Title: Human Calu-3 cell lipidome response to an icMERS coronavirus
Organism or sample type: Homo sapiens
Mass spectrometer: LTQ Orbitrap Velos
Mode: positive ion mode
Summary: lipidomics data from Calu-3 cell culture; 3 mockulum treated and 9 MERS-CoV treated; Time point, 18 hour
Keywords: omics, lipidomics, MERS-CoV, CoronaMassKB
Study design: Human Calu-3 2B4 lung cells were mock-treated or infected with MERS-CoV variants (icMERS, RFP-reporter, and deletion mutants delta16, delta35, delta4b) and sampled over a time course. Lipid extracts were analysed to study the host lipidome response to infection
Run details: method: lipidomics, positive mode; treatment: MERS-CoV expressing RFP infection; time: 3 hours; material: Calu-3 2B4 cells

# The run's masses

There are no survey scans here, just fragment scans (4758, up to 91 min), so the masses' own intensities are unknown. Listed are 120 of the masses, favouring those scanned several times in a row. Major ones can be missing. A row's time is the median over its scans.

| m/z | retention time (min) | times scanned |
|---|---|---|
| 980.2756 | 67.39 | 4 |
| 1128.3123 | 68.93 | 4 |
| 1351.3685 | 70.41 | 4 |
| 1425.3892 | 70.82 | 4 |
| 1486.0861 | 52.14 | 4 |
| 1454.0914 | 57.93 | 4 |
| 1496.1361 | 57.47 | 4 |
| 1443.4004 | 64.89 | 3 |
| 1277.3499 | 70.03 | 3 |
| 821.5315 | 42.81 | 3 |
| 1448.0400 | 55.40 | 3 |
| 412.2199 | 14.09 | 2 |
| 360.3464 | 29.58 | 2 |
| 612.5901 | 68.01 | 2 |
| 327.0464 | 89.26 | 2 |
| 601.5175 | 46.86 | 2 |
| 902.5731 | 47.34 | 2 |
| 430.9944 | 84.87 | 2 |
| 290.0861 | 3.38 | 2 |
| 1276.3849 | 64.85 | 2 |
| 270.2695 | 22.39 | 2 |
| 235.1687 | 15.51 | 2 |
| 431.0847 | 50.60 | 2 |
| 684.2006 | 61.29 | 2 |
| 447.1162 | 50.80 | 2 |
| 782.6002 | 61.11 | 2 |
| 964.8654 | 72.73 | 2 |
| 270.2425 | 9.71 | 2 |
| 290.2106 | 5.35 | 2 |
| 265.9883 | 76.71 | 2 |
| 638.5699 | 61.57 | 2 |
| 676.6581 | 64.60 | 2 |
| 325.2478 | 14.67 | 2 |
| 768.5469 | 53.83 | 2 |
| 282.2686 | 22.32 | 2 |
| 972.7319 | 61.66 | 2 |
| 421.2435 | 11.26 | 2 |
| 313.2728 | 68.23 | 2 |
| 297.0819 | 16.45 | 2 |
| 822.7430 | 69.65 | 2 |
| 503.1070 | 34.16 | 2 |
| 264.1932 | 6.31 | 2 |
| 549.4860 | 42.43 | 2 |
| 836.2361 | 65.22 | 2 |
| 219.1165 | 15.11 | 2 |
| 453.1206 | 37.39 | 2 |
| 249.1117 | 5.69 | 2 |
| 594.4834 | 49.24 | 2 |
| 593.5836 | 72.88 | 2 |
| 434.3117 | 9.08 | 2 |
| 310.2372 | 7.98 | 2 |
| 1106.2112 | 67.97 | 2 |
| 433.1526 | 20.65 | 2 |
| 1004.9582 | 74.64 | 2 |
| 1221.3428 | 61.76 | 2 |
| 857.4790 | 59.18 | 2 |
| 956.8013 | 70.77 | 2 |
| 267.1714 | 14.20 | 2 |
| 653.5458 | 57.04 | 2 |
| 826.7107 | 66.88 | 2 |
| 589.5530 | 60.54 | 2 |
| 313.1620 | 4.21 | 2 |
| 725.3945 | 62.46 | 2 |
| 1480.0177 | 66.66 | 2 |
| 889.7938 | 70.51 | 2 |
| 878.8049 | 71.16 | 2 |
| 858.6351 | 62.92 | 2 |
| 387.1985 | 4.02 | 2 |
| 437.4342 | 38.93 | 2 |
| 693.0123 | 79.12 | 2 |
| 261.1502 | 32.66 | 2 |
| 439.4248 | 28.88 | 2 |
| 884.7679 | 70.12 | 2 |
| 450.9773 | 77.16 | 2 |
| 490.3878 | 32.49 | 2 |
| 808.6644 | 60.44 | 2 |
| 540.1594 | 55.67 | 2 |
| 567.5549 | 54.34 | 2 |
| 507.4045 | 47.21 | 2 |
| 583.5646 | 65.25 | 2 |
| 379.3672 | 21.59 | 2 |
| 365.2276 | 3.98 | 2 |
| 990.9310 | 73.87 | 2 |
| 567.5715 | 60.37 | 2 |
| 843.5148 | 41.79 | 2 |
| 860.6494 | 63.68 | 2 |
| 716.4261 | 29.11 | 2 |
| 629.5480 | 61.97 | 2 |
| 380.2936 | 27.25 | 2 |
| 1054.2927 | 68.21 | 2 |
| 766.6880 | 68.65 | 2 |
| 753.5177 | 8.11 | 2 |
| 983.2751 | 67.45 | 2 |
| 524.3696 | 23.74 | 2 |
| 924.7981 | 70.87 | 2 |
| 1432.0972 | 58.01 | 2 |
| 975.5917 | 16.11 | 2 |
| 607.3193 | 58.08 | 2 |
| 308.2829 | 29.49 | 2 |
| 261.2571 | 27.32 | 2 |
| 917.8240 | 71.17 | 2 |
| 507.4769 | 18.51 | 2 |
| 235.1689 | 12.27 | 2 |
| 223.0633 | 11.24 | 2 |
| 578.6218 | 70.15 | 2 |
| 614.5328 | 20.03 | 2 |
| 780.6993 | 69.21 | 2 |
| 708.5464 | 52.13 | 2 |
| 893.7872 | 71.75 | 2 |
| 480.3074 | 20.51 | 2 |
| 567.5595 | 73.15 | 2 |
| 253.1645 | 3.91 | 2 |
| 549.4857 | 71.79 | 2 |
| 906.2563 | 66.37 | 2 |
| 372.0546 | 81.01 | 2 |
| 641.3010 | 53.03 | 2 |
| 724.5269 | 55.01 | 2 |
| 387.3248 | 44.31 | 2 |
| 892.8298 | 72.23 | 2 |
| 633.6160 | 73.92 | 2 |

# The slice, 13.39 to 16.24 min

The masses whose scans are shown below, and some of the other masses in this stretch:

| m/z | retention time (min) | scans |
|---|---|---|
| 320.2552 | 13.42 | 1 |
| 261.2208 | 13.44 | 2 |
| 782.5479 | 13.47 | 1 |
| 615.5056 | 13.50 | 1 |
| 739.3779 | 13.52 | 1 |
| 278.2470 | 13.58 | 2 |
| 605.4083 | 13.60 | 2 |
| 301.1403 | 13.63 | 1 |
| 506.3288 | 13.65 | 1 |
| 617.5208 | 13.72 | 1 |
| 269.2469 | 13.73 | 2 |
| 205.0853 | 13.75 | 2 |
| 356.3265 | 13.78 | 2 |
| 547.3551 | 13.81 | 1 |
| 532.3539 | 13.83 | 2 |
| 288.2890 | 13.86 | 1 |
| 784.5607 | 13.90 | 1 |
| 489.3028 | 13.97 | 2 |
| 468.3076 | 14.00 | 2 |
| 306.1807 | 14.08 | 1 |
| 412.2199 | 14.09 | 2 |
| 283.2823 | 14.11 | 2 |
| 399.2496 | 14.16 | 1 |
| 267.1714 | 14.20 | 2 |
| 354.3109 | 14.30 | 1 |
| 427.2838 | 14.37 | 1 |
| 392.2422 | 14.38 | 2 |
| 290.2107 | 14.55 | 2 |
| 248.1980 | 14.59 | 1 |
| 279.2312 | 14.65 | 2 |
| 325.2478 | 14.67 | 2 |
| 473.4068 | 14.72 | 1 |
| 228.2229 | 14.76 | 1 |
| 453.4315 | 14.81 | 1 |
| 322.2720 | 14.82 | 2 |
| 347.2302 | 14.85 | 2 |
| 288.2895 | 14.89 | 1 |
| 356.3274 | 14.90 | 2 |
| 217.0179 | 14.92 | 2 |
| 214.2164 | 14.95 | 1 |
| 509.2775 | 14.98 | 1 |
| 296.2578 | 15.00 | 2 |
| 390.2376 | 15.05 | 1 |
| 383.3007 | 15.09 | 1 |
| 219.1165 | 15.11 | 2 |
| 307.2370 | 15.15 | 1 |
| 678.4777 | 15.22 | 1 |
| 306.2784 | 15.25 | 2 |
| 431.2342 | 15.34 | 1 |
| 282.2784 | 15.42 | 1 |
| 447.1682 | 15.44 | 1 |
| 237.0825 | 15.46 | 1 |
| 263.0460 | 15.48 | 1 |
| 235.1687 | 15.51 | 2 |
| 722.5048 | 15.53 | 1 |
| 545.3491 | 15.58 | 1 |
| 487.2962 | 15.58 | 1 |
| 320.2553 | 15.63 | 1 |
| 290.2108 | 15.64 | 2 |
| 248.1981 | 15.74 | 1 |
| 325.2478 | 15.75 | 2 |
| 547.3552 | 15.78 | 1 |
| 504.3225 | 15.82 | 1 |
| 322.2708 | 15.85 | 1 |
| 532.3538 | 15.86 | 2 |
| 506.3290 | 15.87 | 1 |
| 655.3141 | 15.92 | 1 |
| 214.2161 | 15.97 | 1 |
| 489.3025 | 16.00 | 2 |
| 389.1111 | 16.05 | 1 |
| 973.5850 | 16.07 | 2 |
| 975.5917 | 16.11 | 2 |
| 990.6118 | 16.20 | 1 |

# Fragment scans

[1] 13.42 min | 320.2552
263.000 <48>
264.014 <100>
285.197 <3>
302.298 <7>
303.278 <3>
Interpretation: Tentative composition C18H35NNaO2+. This ion alone may not settle the call.

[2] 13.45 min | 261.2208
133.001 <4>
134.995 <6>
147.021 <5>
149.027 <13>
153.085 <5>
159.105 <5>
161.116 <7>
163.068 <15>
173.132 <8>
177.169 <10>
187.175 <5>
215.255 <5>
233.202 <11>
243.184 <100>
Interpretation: Ion formula C18H29O+; adduct and structure open. A better scan would help confirm this. Much of the strong signal is not assigned to this ion.

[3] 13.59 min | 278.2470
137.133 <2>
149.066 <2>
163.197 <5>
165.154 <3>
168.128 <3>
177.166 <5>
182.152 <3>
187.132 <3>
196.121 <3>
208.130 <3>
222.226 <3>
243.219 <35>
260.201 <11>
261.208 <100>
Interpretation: Ion formula C18H32NO+; adduct and structure open. This ion alone may not settle the call.

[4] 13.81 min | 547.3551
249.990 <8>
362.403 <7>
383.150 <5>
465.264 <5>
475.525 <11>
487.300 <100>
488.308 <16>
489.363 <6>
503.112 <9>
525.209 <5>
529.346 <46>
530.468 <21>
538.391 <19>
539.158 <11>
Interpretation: Neutral losses: H2O to 529.346. Formula candidates: C31H51N2O4S+, score 0.63. Under C31H51N2O4S+: fragments: 529.346 C31H49N2O3S+, 487.300 C28H43N2O3S+.

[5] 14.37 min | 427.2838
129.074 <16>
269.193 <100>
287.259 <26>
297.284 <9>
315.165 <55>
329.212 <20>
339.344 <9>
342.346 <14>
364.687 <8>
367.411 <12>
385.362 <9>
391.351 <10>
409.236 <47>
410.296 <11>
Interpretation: Tentative composition C27H39O4+. A better scan would help confirm this. Much of the strong signal is not assigned to this ion.

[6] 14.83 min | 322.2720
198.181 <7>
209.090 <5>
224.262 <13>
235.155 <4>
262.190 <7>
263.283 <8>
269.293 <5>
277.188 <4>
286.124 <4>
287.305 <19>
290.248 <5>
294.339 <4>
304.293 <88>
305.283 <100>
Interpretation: Tentative composition C20H36NO2+. A better scan would help confirm this.

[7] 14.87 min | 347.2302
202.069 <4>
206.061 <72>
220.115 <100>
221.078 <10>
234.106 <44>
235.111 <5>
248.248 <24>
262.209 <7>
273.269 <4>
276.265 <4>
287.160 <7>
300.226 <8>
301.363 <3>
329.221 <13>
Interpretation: Tentative composition C18H32N2NaO3+. This ion alone may not settle the call. Much of the strong signal is not assigned to this ion.

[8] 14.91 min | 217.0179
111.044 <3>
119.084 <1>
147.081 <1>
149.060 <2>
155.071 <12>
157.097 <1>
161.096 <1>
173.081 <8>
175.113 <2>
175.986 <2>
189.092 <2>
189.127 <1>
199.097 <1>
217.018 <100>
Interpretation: Small ions: 111.044 C6H7O2+.

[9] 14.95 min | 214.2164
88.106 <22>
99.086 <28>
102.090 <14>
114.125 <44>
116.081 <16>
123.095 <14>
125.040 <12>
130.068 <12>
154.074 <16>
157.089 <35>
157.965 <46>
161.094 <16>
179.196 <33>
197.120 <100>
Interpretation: Tentative composition C13H28NO+. A better scan would help confirm this. Much of the strong signal is not assigned to this ion.

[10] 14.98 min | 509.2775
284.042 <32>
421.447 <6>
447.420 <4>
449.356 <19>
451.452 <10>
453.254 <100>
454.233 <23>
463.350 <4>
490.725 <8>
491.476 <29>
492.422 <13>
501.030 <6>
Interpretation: Ion formula C29H43NaO4P+; adduct and structure open. This ion alone may not settle the call.

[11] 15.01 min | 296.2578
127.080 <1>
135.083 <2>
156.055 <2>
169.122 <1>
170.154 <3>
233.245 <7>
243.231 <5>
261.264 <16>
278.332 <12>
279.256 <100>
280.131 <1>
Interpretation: Tentative composition C18H34NO2+. Estimated probability 0.59.

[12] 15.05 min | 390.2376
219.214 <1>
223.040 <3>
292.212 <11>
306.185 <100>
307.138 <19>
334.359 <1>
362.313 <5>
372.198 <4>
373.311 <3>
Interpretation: Ion formula C21H32N3O4+; adduct and structure open. A better scan would help confirm this.

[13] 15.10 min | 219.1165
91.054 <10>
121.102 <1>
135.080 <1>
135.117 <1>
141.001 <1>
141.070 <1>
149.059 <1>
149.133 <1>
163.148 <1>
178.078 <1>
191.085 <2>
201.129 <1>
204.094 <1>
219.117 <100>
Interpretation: Tentative composition C17H15+. Estimated probability 0.51.
Chance of each structure for C17H16O [M+H-H2O]+:
OCC12CCC(c3ccccc31)c1ccccc12, p=16%
2-benzhydrylidenecyclobutan-1-ol, OC1CCC1=C(c1ccccc1)c1ccccc1, p=4%
OCC1CC2c3ccccc3C1c1ccccc12, p=3%
something else, p=77%
Annotated peaks:
m/z 91.054 C7H7+
m/z 141.070 C11H9+ loss of C6H6
m/z 178.078 C14H10+•
m/z 191.085 C15H11+ loss of C2H4
m/z 204.094 C16H12+•
m/z 219.117 C17H15+ precursor

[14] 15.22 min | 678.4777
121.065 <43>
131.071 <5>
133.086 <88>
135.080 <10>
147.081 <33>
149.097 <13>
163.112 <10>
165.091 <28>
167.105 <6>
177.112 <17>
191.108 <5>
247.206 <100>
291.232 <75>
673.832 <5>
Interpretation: Tentatively CCCCCCCCCc1ccc(OCCOCCOCCOCCOCCOCCOCCOCCOCCOCCO)cc1 or a related isomer (C35H64O11, [M+NH4]+). Estimated probability 0.52. Likely class: Phenol ethers.
Chance of each structure for C35H64O11 [M+NH4]+:
CCCCCCCCCc1ccc(OCCOCCOCCOCCOCCOCCOCCOCCOCCOCCO)cc1, p=34%
CC(C)CC(C)CC(C)c1ccc(OCCOCCOCCOCCOCCOCCOCCOCCOCCOCCO)cc1, p=6%
CCC(C)CCC(CC)c1ccc(OCCOCCOCCOCCOCCOCCOCCOCCOCCOCCO)cc1, p=6%
CCCCCCC(C)(C)c1ccc(OCCOCCOCCOCCOCCOCCOCCOCCOCCOCCO)cc1, p=4%
CC(C)CCCCCCc1ccc(OCCOCCOCCOCCOCCOCCOCCOCCOCCOCCO)cc1, p=3%
something else, p=47%
Annotated peaks:
m/z 121.065 C8H9O+
m/z 131.071 C6H11O3+
m/z 133.086 C6H13O3+
m/z 135.080 C9H11O+
m/z 147.081 C10H11O+
m/z 149.097 C10H13O+
m/z 163.112 C11H15O+
m/z 165.091 C10H13O2+
m/z 177.112 C8H17O4+
m/z 191.108 C12H15O2+
m/z 247.206 C17H27O+
m/z 291.232 C19H31O2+

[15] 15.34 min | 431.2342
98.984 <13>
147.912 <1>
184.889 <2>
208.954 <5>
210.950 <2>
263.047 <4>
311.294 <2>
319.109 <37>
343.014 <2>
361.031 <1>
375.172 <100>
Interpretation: Neutral losses: C4H8 to 375.172. Formula candidates: C25H36O4P+, score 0.12.

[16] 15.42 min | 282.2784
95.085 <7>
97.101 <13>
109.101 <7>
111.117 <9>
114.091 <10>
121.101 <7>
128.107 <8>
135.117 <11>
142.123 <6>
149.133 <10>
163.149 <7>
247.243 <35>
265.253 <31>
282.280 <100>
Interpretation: Tentatively the lipid FA 18:1 amide (C18H35NO, [M+H]+). Estimated probability 0.61.
Annotated peaks:
m/z 95.085 C7H11+
m/z 97.101 C7H13+
m/z 109.101 C8H13+
m/z 111.117 C8H15+
m/z 114.091 C6H12NO+
m/z 121.101 C9H13+
m/z 128.107 C7H14NO+
m/z 135.117 C10H15+
m/z 142.123 C8H16NO+
m/z 149.133 C11H17+
m/z 247.243 C18H31+ loss of H2O + NH3
m/z 265.253 C18H33O+ loss of NH3
m/z 282.280 C18H36NO+ precursor

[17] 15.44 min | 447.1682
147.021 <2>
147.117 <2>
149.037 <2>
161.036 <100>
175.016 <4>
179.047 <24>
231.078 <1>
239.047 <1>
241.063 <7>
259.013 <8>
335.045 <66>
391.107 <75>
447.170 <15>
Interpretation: Neutral losses: C4H8 to 391.107. Formula candidates: C20H33O7P2+, score 0.44; C25H29NaO4P+, score 0.11.

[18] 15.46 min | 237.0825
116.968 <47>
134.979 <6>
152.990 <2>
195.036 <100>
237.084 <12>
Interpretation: Reads as inorganic or metal-containing ion. Estimated probability 0.93.

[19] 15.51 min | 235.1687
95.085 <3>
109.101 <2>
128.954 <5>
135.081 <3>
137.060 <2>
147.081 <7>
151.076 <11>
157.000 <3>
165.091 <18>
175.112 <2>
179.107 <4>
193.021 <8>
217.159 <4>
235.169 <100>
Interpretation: C15H23O2+; most likely C15H22O2 as [M+H]+. No structure assigned. Estimated probability 0.89.
Annotated peaks:
m/z 95.085 C7H11+
m/z 109.101 C8H13+
m/z 135.081 C9H11O+
m/z 137.060 C8H9O2+ loss of C7H14
m/z 147.081 C10H11O+ loss of C5H12O
m/z 151.076 C9H11O2+ loss of C6H12
m/z 165.091 C10H13O2+ loss of C5H10
m/z 175.112 C12H15O+ loss of C3H8O
m/z 179.107 C11H15O2+ loss of C4H8
m/z 217.159 C15H21O+ loss of H2O
m/z 235.169 C15H23O2+ precursor

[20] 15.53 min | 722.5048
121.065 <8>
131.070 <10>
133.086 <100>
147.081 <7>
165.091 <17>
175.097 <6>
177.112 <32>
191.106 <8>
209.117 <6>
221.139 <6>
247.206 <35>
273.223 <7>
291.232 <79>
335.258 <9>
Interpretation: Tentatively CCCCCCCCCc1ccc(OCCOCCOCCOCCOCCOCCOCCOCCOCCOCCOCCO)cc1 or a related isomer (C37H68O12, [M+NH4]+). Estimated probability 0.53. Likely class: Phenol ethers.
Chance of each structure for C37H68O12 [M+NH4]+:
CCCCCCCCCc1ccc(OCCOCCOCCOCCOCCOCCOCCOCCOCCOCCOCCO)cc1, p=39%
CCCCCCC(C)(C)c1ccc(OCCOCCOCCOCCOCCOCCOCCOCCOCCOCCOCCO)cc1, p=5%
CCC(C)CCC(CC)c1ccc(OCCOCCOCCOCCOCCOCCOCCOCCOCCOCCOCCO)cc1, p=5%
CCCCCC(C)(CC)c1ccc(OCCOCCOCCOCCOCCOCCOCCOCCOCCOCCOCCO)cc1, p=4%
something else, p=47%
Annotated peaks:
m/z 121.065 C8H9O+
m/z 131.070 C6H11O3+
m/z 133.086 C6H13O3+
m/z 147.081 C10H11O+
m/z 165.091 C10H13O2+
m/z 175.097 C8H15O4+
m/z 177.112 C8H17O4+
m/z 191.106 C12H15O2+
m/z 209.117 C12H17O3+
m/z 221.139 C10H21O5+
m/z 247.206 C17H27O+
m/z 291.232 C19H31O2+
m/z 335.258 C21H35O3+

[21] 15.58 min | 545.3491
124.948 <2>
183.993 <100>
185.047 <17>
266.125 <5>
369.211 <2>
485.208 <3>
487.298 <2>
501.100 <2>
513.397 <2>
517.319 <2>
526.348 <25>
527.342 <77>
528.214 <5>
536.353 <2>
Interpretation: Neutral losses: H2O to 527.342. Formula candidates: C32H50ClN2O3+, score 0.13.

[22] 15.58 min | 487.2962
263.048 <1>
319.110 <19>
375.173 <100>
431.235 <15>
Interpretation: Tentatively CC(C)(C)c1cc2c(c(C(C)(C)C)c1)OP(=O)(O)Oc1c(cc(C(C)(C)C)cc1C(C)(C)C)C2 (C29H43O4P, [M+H]+). Estimated probability 0.54. Likely class: Organic phosphoric acids and derivatives.
Chance of each structure for C29H43O4P [M+H]+:
CC(C)(C)c1cc2c(c(C(C)(C)C)c1)OP(=O)(O)Oc1c(cc(C(C)(C)C)cc1C(C)(C)C)C2, p=54%
CC(C)(C)c1ccc2c(C(C)(C)C)c1Cc1c(C(C)(C)C)ccc(c1C(C)(C)C)OP(=O)(O)O2, p=4%
COP1(=O)Oc2c(cc(C(C)(C)C)cc2C(C)(C)C)-c2cc(C(C)(C)C)cc(C(C)(C)C)c2O1, p=4%
CC(C)(C)c1cc2c(c(C(C)(C)C)c1)Cc1c(cc(C(C)(C)C)cc1C(C)(C)C)OP(=O)(O)O2, p=4%
something else, p=34%
Annotated peaks:
m/z 319.110 C17H20O4P+
m/z 375.173 C21H28O4P+
m/z 431.235 C25H36O4P+ loss of C4H8

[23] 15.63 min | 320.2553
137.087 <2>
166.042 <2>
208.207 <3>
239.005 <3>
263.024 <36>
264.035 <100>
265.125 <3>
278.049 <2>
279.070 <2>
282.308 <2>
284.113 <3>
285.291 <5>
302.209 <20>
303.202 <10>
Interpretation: Ion formula C18H35NNaO2+; adduct and structure open. This ion alone may not settle the call.

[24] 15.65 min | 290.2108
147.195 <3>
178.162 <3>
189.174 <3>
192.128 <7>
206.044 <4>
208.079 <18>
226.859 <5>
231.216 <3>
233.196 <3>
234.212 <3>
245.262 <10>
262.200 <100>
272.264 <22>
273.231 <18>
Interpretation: Tentative composition C18H28NO2+. Much of the strong signal is not assigned to this ion.

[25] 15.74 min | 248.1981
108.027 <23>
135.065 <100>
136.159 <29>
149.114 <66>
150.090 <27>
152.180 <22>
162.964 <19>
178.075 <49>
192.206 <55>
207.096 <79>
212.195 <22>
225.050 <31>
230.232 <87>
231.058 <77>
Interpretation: Ion formula C14H27NNaO+; adduct and structure open. This ion alone may not settle the call. Much of the strong signal is not assigned to this ion.

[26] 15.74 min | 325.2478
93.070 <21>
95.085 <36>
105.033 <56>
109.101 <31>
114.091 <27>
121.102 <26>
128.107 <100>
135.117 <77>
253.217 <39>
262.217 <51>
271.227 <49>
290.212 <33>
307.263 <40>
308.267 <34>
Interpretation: Tentative composition C18H33N2O3+. A better scan would help confirm this. Estimated probability 0.65.
Annotated peaks:
m/z 93.070 C7H9+
m/z 95.085 C7H11+
m/z 105.033 C7H5O+
m/z 109.101 C8H13+
m/z 114.091 C6H12NO+
m/z 121.102 C9H13+
m/z 128.107 C7H14NO+
m/z 135.117 C10H15+
m/z 253.217 C16H29O2+ loss of C2H4N2O
m/z 262.217 C17H28NO+ loss of CH5NO2
m/z 271.227 C16H31O3+ loss of C2H2N2
m/z 290.212 C18H28NO2+ loss of H2O + NH3

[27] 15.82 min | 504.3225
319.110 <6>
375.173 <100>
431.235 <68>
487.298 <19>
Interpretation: Tentative composition C29H47NO4P+. Estimated probability 0.59.
Chance of each structure for C29H43O4P [M+NH4]+:
CC(C)(C)c1cc2c(c(C(C)(C)C)c1)OP(=O)(O)Oc1c(cc(C(C)(C)C)cc1C(C)(C)C)C2, p=47%
something else, p=53%
Annotated peaks:
m/z 319.110 C17H20O4P+
m/z 375.173 C21H28O4P+
m/z 431.235 C25H36O4P+ loss of C4H11N
m/z 487.298 C29H44O4P+ loss of NH3

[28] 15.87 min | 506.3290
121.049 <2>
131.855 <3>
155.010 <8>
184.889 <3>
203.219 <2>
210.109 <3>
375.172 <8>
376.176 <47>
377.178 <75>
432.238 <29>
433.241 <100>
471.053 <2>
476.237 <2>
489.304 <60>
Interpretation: Neutral losses: NH3 to 489.304. Formula candidates: C23H49NNaO9+, score 0.12.

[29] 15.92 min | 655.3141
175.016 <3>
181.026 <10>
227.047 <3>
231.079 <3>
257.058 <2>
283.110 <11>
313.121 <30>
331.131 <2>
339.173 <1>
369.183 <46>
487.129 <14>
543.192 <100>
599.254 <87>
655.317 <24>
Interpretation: Neutral losses: C4H8 to 599.254. Formula candidates: C33H53O9P2+, score 0.28; C40H44N2NaO5+, score 0.22.

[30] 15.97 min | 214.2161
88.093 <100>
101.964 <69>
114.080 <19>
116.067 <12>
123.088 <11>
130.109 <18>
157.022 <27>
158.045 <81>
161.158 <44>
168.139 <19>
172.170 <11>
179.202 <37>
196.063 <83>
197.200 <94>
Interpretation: Neutral losses: C3H6 to 172.170. Small ions: 172.170 C10H22NO+.

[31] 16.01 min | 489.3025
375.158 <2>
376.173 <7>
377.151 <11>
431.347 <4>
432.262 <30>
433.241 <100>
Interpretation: Tentative composition C29H44O4P+. The selected precursor is its M+2 isotope peak.

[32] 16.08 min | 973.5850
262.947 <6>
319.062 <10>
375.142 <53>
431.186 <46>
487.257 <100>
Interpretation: Tentative composition C58H87O8P2+. A better scan would help confirm this. Estimated probability 0.82.
Annotated peaks:
m/z 431.186 C27H27O5+

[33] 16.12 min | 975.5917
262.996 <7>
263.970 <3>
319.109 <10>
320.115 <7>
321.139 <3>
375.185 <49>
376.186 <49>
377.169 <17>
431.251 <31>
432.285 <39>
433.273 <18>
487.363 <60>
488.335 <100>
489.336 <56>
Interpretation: Tentative composition C58H87O8P2+. The selected precursor is its M+2 isotope peak.

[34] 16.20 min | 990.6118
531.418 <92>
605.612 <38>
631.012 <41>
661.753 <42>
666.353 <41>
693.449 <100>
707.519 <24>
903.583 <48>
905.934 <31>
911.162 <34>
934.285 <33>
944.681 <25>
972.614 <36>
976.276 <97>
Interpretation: Tentative composition C58H90NO8P2+. This ion alone may not settle the call.

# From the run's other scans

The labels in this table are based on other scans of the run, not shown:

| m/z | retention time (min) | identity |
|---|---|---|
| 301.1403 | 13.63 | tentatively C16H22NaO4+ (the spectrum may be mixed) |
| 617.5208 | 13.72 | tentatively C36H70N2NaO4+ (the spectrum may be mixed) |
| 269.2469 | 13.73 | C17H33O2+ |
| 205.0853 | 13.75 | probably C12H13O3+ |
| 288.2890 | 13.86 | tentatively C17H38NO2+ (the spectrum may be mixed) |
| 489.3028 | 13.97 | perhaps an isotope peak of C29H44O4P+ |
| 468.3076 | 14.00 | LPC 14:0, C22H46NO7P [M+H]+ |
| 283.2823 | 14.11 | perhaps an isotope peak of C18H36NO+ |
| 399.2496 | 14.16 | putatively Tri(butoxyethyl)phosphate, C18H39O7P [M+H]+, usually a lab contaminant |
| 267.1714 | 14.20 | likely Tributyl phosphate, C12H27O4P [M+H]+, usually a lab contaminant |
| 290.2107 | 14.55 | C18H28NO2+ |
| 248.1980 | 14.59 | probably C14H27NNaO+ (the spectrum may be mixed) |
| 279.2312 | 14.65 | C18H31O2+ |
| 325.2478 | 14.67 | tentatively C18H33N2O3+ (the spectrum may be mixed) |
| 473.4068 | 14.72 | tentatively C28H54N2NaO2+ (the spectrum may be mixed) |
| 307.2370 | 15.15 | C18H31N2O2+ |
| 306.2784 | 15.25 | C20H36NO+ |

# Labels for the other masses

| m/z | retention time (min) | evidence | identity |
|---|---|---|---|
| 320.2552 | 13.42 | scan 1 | tentatively C18H35NNaO2+ |
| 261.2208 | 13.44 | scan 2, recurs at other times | probably C18H29O+ (the spectrum may be mixed) (perhaps background, or a peak's tail) |
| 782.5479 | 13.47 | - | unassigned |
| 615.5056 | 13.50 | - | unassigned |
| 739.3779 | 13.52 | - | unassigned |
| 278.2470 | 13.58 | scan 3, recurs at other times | probably C18H32NO+ (perhaps background, or a peak's tail) |
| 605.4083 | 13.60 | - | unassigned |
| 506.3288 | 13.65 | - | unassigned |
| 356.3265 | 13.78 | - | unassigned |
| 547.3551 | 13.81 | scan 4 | unassigned |
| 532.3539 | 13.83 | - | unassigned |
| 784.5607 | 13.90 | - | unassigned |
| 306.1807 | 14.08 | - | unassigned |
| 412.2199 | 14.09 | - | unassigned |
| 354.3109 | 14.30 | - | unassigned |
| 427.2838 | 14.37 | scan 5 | tentatively C27H39O4+ (the spectrum may be mixed) |
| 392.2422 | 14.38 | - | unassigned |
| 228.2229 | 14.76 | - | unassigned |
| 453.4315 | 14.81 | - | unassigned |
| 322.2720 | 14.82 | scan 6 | tentatively C20H36NO2+ |
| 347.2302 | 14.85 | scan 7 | tentatively C18H32N2NaO3+ (the spectrum may be mixed) |
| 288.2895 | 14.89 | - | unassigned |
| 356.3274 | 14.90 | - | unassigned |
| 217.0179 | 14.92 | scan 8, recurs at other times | unassigned (perhaps background, or a peak's tail) |
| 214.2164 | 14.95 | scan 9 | tentatively C13H28NO+ (the spectrum may be mixed) |
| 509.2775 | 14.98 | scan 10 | probably C29H43NaO4P+ |
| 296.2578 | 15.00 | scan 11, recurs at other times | tentatively C18H34NO2+ (perhaps background, or a peak's tail) |
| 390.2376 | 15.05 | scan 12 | probably C21H32N3O4+ |
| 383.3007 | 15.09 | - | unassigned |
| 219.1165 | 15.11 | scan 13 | tentatively C17H15+ |
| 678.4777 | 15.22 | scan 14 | tentatively CCCCCCCCCc1ccc(OCCOCCOCCOCCOCCOCCOCCOCCOCCOCCO)cc1 or an isomer, C35H64O11 [M+NH4]+, usually a lab contaminant |
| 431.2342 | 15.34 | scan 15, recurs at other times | unassigned (perhaps background, or a peak's tail) |
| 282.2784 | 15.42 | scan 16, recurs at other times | tentatively FA 18:1 amide, C18H35NO [M+H]+, usually a lab contaminant (perhaps background, or a peak's tail) |
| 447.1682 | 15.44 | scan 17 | unassigned |
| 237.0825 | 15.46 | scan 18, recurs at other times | probably an inorganic or metal-containing ion (perhaps background, or a peak's tail) |
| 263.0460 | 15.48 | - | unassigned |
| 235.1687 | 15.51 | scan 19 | probably C15H22O2 [M+H]+ |
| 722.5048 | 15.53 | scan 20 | tentatively CCCCCCCCCc1ccc(OCCOCCOCCOCCOCCOCCOCCOCCOCCOCCOCCO)cc1 or an isomer, C37H68O12 [M+NH4]+, usually a lab contaminant |
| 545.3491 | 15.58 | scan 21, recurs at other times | unassigned (perhaps background, or a peak's tail) |
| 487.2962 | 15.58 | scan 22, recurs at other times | tentatively CC(C)(C)c1cc2c(c(C(C)(C)C)c1)OP(=O)(O)Oc1c(cc(C(C)(C)C)cc1C(C)(C)C)C2, C29H43O4P [M+H]+, usually a lab contaminant (perhaps background, or a peak's tail) |
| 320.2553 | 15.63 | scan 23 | probably C18H35NNaO2+ |
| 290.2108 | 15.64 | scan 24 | tentatively C18H28NO2+ (the spectrum may be mixed) |
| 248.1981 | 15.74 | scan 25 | probably C14H27NNaO+ (the spectrum may be mixed) |
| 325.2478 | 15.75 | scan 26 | tentatively C18H33N2O3+ |
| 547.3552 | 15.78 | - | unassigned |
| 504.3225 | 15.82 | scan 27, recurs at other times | tentatively C29H47NO4P+ (perhaps background, or a peak's tail) |
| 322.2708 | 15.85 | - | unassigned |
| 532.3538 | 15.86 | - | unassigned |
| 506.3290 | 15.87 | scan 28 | unassigned |
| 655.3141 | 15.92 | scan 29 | unassigned |
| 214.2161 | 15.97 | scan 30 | unassigned |
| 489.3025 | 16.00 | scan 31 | perhaps an isotope peak of C29H44O4P+ |
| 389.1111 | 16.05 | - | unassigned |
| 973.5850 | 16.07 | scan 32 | tentatively C58H87O8P2+ |
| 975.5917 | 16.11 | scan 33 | perhaps an isotope peak of C58H87O8P2+ |
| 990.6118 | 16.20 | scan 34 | tentatively C58H90NO8P2+ |